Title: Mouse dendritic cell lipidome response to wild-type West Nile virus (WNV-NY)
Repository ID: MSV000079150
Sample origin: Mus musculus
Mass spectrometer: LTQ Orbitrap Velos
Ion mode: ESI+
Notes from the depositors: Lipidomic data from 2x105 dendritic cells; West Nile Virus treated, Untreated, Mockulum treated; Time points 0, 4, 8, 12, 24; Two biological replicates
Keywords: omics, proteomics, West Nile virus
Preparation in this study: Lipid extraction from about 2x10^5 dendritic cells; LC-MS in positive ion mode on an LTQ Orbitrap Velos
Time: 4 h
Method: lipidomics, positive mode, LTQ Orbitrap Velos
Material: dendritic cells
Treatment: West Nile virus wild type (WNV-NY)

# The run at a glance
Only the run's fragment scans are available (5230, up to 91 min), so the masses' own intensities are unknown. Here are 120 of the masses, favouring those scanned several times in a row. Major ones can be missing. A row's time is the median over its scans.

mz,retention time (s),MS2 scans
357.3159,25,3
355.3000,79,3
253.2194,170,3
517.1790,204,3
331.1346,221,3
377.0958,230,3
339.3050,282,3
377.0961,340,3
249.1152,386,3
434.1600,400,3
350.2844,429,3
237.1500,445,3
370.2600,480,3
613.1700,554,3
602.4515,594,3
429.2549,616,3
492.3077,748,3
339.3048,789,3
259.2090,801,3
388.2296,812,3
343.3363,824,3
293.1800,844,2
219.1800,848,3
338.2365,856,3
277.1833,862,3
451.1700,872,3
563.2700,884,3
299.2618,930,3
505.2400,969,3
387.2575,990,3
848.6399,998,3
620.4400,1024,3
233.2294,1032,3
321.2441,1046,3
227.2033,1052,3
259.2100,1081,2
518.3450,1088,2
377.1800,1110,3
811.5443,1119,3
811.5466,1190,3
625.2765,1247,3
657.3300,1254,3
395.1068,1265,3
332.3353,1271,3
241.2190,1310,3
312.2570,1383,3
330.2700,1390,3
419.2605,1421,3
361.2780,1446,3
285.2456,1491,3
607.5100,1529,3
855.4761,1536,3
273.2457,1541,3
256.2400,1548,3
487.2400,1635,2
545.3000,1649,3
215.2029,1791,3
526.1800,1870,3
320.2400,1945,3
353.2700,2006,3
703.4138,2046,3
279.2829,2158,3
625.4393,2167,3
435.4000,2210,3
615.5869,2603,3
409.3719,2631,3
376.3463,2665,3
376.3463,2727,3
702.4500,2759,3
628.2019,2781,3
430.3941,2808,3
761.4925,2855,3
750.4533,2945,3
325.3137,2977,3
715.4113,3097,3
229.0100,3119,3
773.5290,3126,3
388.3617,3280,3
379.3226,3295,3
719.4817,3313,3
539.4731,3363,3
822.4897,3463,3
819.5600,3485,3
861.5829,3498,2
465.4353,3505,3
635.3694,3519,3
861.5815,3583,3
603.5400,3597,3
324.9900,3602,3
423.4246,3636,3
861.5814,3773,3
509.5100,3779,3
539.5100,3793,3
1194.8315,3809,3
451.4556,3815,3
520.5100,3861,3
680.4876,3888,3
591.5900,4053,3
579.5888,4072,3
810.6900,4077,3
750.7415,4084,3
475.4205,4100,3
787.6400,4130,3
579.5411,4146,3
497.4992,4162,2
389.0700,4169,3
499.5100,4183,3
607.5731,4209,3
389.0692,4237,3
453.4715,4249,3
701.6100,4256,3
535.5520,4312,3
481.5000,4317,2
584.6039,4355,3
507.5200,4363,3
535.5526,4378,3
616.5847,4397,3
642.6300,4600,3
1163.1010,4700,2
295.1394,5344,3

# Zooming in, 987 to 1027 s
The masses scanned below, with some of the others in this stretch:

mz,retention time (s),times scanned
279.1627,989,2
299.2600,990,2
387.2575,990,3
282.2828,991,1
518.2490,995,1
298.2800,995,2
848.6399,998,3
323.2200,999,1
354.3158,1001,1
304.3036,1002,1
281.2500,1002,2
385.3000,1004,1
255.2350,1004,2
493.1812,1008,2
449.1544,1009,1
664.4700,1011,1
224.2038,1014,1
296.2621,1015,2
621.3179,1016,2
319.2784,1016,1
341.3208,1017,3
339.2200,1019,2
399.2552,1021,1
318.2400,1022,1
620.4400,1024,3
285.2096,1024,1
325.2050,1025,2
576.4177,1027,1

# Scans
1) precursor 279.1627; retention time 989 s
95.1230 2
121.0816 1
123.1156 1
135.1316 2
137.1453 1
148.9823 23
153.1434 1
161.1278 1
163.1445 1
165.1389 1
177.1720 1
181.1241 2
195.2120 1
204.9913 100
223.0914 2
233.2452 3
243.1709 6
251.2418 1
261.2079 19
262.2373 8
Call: Ion formula C16H23O4+; adduct and structure open. This scan alone may not settle the call. Some main peaks are unassigned, so the spectrum may be mixed.

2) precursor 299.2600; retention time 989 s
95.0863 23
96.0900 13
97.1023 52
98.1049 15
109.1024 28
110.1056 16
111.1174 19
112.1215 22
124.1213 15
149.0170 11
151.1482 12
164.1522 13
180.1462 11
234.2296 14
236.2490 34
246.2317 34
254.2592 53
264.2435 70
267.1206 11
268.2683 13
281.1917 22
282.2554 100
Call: Small ions: 111.1174 C8H15+, 97.1023 C7H13+. Formula: undetermined. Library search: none.

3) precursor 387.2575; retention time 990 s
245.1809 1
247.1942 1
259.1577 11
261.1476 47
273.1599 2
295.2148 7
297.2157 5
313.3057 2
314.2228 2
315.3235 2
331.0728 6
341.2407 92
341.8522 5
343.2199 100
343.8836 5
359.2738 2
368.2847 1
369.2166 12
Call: Ion formula C24H35O4+; adduct and structure open. This scan alone may not settle the call. Some main peaks are unassigned, so the spectrum may be mixed.

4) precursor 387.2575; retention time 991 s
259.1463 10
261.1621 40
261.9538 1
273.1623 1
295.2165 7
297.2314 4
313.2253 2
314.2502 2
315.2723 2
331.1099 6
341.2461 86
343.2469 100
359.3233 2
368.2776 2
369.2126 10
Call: Ion formula C24H35O4+; adduct and structure open. This scan alone may not settle the call. Some main peaks are unassigned, so the spectrum may be mixed.

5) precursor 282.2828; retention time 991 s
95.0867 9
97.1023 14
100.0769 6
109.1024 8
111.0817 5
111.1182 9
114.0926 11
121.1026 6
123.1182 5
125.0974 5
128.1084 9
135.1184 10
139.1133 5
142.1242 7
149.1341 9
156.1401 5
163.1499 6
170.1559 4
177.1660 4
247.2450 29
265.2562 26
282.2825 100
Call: A weak lead: FA 18:1 amide, C18H35NO, [M+H]+.
Assigned peaks:
282.2825 C18H36NO+ precursor
265.2562 C18H33O+ (NH3 lost)
247.2450 C18H31+ (H2O + NH3 lost)
170.1559 C10H20NO+ (C8H16 lost)
156.1401 C9H18NO+ (C9H18 lost)
149.1341 C11H17+
142.1242 C8H16NO+ (C10H20 lost)
139.1133 C9H15O+ (C9H21N lost)
135.1184 C10H15+
128.1084 C7H14NO+ (C11H22 lost)
125.0974 C8H13O+ (C10H23N lost)
123.1182 C9H15+ (C9H21NO lost)
121.1026 C9H13+
114.0926 C6H12NO+ (C12H24 lost)
111.1182 C8H15+ (C10H21NO lost)
111.0817 C7H11O+ (C11H25N lost)
109.1024 C8H13+ (C10H23NO lost)
100.0769 C5H10NO+ (C13H26 lost)
97.1023 C7H13+ (C11H23NO lost)
95.0867 C7H11+ (C11H25NO lost)

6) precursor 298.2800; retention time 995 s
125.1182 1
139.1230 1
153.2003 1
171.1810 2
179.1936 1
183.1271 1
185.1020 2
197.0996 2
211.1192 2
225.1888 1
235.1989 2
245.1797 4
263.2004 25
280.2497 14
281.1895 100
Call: Ion formula C18H36NO2+; adduct and structure open. This scan alone may not settle the call. Some main peaks are unassigned, so the spectrum may be mixed.

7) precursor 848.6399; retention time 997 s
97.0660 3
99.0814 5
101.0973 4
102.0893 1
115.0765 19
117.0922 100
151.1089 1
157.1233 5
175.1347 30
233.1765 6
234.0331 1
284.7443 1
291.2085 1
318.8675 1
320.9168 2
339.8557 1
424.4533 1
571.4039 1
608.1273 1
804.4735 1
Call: Likely CC(O)COC(C)COC(C)COC(C)COC(C)COC(C)COC(C)COC(C)COC(C)COC(C)COC(C)COC(C)COC(C)COC(C)CO (C42H86O15, [M+NH4]+). Likely class: Organooxygen compounds.
Assigned peaks:
233.1765 C12H25O4+
175.1347 C9H19O3+
157.1233 C9H17O2+
117.0922 C6H13O2+
115.0765 C6H11O2+
99.0814 C6H11O+
Structure candidates for C42H86O15 [M+NH4]+, most likely first:
CC(O)COC(C)COC(C)COC(C)COC(C)COC(C)COC(C)COC(C)COC(C)COC(C)COC(C)COC(C)COC(C)COC(C)CO, p=78%
something else, p=22%

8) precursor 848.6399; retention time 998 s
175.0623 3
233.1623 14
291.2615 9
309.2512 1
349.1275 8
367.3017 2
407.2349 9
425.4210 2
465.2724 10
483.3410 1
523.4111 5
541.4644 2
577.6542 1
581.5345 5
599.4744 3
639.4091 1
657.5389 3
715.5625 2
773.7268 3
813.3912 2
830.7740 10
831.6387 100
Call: Ion formula C42H90NO15+; adduct and structure open. This scan alone may not settle the call. Some main peaks are unassigned, so the spectrum may be mixed.

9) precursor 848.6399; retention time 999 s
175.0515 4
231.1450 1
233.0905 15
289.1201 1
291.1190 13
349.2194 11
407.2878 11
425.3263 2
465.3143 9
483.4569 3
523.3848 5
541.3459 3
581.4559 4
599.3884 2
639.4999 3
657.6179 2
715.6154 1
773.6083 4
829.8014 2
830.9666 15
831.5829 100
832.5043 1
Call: Ion formula C42H90NO15+; adduct and structure open. This scan alone may not settle the call. Some main peaks are unassigned, so the spectrum may be mixed.

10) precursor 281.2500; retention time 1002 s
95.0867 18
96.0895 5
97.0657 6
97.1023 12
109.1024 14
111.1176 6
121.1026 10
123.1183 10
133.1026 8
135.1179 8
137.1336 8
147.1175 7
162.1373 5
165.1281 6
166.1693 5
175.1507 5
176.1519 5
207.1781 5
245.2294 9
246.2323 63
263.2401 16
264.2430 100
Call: Ion formula C18H33O2+; adduct and structure open.

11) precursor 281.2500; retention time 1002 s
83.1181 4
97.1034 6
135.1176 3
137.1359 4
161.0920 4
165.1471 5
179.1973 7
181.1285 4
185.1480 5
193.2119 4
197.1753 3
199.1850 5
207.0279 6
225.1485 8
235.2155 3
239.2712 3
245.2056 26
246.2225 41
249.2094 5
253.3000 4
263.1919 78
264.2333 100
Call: Ion formula C18H33O2+; adduct and structure open. This scan alone may not settle the call. Some main peaks are unassigned, so the spectrum may be mixed.

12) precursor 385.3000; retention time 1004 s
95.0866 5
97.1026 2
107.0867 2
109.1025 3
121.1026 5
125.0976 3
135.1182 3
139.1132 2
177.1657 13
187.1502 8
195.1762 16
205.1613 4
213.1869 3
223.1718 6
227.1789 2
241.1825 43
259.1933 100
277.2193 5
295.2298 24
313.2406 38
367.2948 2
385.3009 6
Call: Ion formula probably C22H41O5+.
Assigned peaks:
385.3009 C22H41O5+ precursor
313.2406 C18H33O4+ (C4H8O lost)
295.2298 C18H31O3+ (C4H10O2 lost)
259.1933 C14H27O4+ (C8H14O lost)
241.1825 C14H25O3+ (C8H16O2 lost)
223.1718 C14H23O2+ (C8H18O3 lost)
195.1762 C13H23O+ (C9H18O4 lost)
187.1502 C14H19+
177.1657 C13H21+
121.1026 C9H13+
95.0866 C7H11+
Structure candidates for C22H40O5 [M+H]+, most likely first:
O=C1CCCCCCCCCCCCC(=O)OCCCCOCCCCO1 (in silico), p=13%
something else, p=87%

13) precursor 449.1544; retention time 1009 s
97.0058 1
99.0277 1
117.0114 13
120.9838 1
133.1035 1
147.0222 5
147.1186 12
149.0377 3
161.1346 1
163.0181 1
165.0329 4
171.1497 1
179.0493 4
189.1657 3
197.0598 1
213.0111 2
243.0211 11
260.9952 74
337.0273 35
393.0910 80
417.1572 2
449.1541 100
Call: Precursor loses C4H8 to 393.0910. Tentative formulas, best first: C16H25N4O11+, score 0.09. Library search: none.

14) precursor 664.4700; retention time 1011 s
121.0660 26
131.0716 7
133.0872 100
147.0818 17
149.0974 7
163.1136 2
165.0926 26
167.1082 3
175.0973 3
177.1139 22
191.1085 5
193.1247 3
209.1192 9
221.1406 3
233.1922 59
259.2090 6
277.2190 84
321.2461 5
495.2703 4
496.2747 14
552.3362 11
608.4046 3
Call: [M+NH4]+ of C34H62O11; a weak lead is Oxtoxynol-10, CC(C)(C)CC(C)(C)c1ccc(OCCOCCOCCOCCOCCOCCOCCOCCOCCOCCO)cc1 or something close to it. Likely class: Benzene and substituted derivatives.
Assigned peaks:
321.2461 C20H33O3+
277.2190 C18H29O2+
259.2090 C18H27O+
233.1922 C16H25O+
209.1192 C12H17O3+
191.1085 C12H15O2+
177.1139 C8H17O4+
165.0926 C10H13O2+
149.0974 C10H13O+
147.0818 C10H11O+
133.0872 C6H13O3+
131.0716 C6H11O3+
121.0660 C8H9O+
Structure candidates for C34H62O11 [M+NH4]+, most likely first:
Oxtoxynol-10, CC(C)(C)CC(C)(C)c1ccc(OCCOCCOCCOCCOCCOCCOCCOCCOCCOCCO)cc1, p=29%
CCCCCCCCc1ccc(OCCOCCOCCOCCOCCOCCOCCOCCOCCOCCO)cc1, p=9%
CCCCCC(C)(C)c1ccc(OCCOCCOCCOCCOCCOCCOCCOCCOCCOCCO)cc1, p=3%
something else, p=59%

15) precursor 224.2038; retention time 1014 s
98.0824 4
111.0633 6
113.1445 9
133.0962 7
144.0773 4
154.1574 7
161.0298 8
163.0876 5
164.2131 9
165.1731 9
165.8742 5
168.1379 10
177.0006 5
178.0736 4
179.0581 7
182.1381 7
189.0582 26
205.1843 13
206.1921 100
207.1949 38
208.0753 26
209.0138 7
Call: Ion formula probably C14H26NO+.
Assigned peaks:
206.1921 C14H24N+ (H2O lost)

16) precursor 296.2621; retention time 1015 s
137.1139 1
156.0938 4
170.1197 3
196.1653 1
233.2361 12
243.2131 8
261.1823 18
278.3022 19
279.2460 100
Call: Ion formula C18H34NO2+; adduct and structure open. This scan alone may not settle the call. Some main peaks are unassigned, so the spectrum may be mixed.

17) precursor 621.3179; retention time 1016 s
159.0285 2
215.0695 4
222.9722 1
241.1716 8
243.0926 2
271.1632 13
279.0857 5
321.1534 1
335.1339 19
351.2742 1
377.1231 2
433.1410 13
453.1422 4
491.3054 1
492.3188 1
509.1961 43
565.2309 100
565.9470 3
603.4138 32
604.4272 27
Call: Ion formula C33H51O7P2+; adduct and structure open. This scan alone may not settle the call. Some main peaks are unassigned, so the spectrum may be mixed.

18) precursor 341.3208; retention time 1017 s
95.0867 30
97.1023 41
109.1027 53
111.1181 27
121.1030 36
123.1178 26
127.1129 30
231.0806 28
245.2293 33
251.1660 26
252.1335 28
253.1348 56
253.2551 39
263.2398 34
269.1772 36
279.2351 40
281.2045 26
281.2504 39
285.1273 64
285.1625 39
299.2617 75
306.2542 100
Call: Ion formula probably C20H41N2O2+. The call may need more than this one scan.

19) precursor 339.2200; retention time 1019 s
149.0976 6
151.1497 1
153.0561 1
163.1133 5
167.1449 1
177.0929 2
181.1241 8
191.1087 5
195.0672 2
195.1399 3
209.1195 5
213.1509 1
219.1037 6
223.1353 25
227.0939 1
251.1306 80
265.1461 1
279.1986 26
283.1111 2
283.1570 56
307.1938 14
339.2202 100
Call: C19H31O5+; most likely C19H30O5 as [M+H]+. No structure assigned.
Assigned peaks:
339.2202 C19H31O5+ precursor
307.1938 C18H27O4+ (CH4O lost)
283.1570 C15H23O5+ (C4H8 lost)
279.1986 C17H27O3+ (C2H4O2 lost)
251.1306 C14H19O4+ (C5H12O lost)
223.1353 C13H19O3+ (C6H12O2 lost)
209.1195 C12H17O3+ (C7H14O2 lost)
195.1399 C12H19O2+ (C7H12O3 lost)
191.1087 C12H15O2+ (C7H16O3 lost)
181.1241 C11H17O2+ (C8H14O3 lost)
163.1133 C11H15O+ (C8H16O4 lost)
149.0976 C10H13O+ (C9H18O4 lost)

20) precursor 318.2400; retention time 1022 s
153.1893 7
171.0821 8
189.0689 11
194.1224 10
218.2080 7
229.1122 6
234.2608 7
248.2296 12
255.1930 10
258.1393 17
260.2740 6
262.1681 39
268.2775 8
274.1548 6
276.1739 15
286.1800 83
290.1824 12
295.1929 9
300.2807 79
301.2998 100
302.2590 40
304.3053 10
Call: Ion formula probably C18H33NNaO2+. This ion alone may not settle the call.

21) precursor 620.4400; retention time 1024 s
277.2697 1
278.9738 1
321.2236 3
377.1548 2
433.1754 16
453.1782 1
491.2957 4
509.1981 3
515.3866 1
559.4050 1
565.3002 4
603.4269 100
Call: Ion formula C32H62NO10+; adduct and structure open. This scan alone may not settle the call. Some main peaks are unassigned, so the spectrum may be mixed.

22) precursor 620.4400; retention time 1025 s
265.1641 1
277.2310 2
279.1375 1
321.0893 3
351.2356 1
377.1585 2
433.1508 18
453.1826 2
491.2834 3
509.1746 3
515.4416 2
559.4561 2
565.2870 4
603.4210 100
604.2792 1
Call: [M+NH4]+ of C32H58O10; a weak lead is CCCCCCCCc1ccc(OCCOCCOCCOCCOCCOCCOCCOCCOCCO)cc1 or something close to it. Likely class: Benzene and substituted derivatives. This scan alone may not settle the call.
Assigned peaks:
603.4210 C32H59O10+ (NH3 lost)

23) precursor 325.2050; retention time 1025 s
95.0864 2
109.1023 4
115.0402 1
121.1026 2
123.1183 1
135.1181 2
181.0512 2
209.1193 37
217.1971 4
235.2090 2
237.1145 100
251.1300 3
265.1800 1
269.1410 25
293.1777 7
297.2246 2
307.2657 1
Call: Precursor loses C4H8 to 269.1410. Tentative formulas, best first: C18H29O5+, score 0.32. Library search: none.

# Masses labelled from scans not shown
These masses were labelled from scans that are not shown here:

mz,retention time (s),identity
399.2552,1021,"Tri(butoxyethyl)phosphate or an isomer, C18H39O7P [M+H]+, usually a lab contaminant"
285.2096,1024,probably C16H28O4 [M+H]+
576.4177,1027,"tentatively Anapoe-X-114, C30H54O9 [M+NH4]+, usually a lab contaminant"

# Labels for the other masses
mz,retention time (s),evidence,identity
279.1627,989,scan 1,probably C16H23O4+ (the spectrum may be mixed)
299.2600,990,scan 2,unlabelled
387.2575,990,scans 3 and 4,probably C24H35O4+ (the spectrum may be mixed)
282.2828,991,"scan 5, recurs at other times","tentatively FA 18:1 amide, C18H35NO [M+H]+, usually a lab contaminant (perhaps background, or a peak's tail)"
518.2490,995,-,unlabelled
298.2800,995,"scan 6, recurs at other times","probably C18H36NO2+ (the spectrum may be mixed) (perhaps background, or a peak's tail)"
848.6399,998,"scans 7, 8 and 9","likely CC(O)COC(C)COC(C)COC(C)COC(C)COC(C)COC(C)COC(C)COC(C)COC(C)COC(C)COC(C)COC(C)COC(C)CO, C42H86O15 [M+NH4]+, usually a lab contaminant"
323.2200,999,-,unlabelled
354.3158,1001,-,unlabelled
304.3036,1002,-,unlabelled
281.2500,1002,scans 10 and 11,probably C18H33O2+
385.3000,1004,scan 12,tentatively C22H41O5+
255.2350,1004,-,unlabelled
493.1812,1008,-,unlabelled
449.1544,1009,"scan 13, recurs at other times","unlabelled (perhaps background, or a peak's tail)"
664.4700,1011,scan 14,"tentatively Oxtoxynol-10 or an isomer, C34H62O11 [M+NH4]+, usually a lab contaminant"
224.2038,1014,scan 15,tentatively C14H26NO+
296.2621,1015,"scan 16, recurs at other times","probably C18H34NO2+ (the spectrum may be mixed) (perhaps background, or a peak's tail)"
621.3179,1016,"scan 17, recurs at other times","probably C33H51O7P2+ (the spectrum may be mixed) (perhaps background, or a peak's tail)"
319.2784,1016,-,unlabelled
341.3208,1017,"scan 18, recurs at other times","tentatively C20H41N2O2+ (perhaps background, or a peak's tail)"
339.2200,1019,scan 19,probably C19H30O5 [M+H]+
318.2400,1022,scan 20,tentatively C18H33NNaO2+
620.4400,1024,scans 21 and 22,"tentatively CCCCCCCCc1ccc(OCCOCCOCCOCCOCCOCCOCCOCCOCCO)cc1 or an isomer, C32H58O10 [M+NH4]+, usually a lab contaminant"
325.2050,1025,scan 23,unlabelled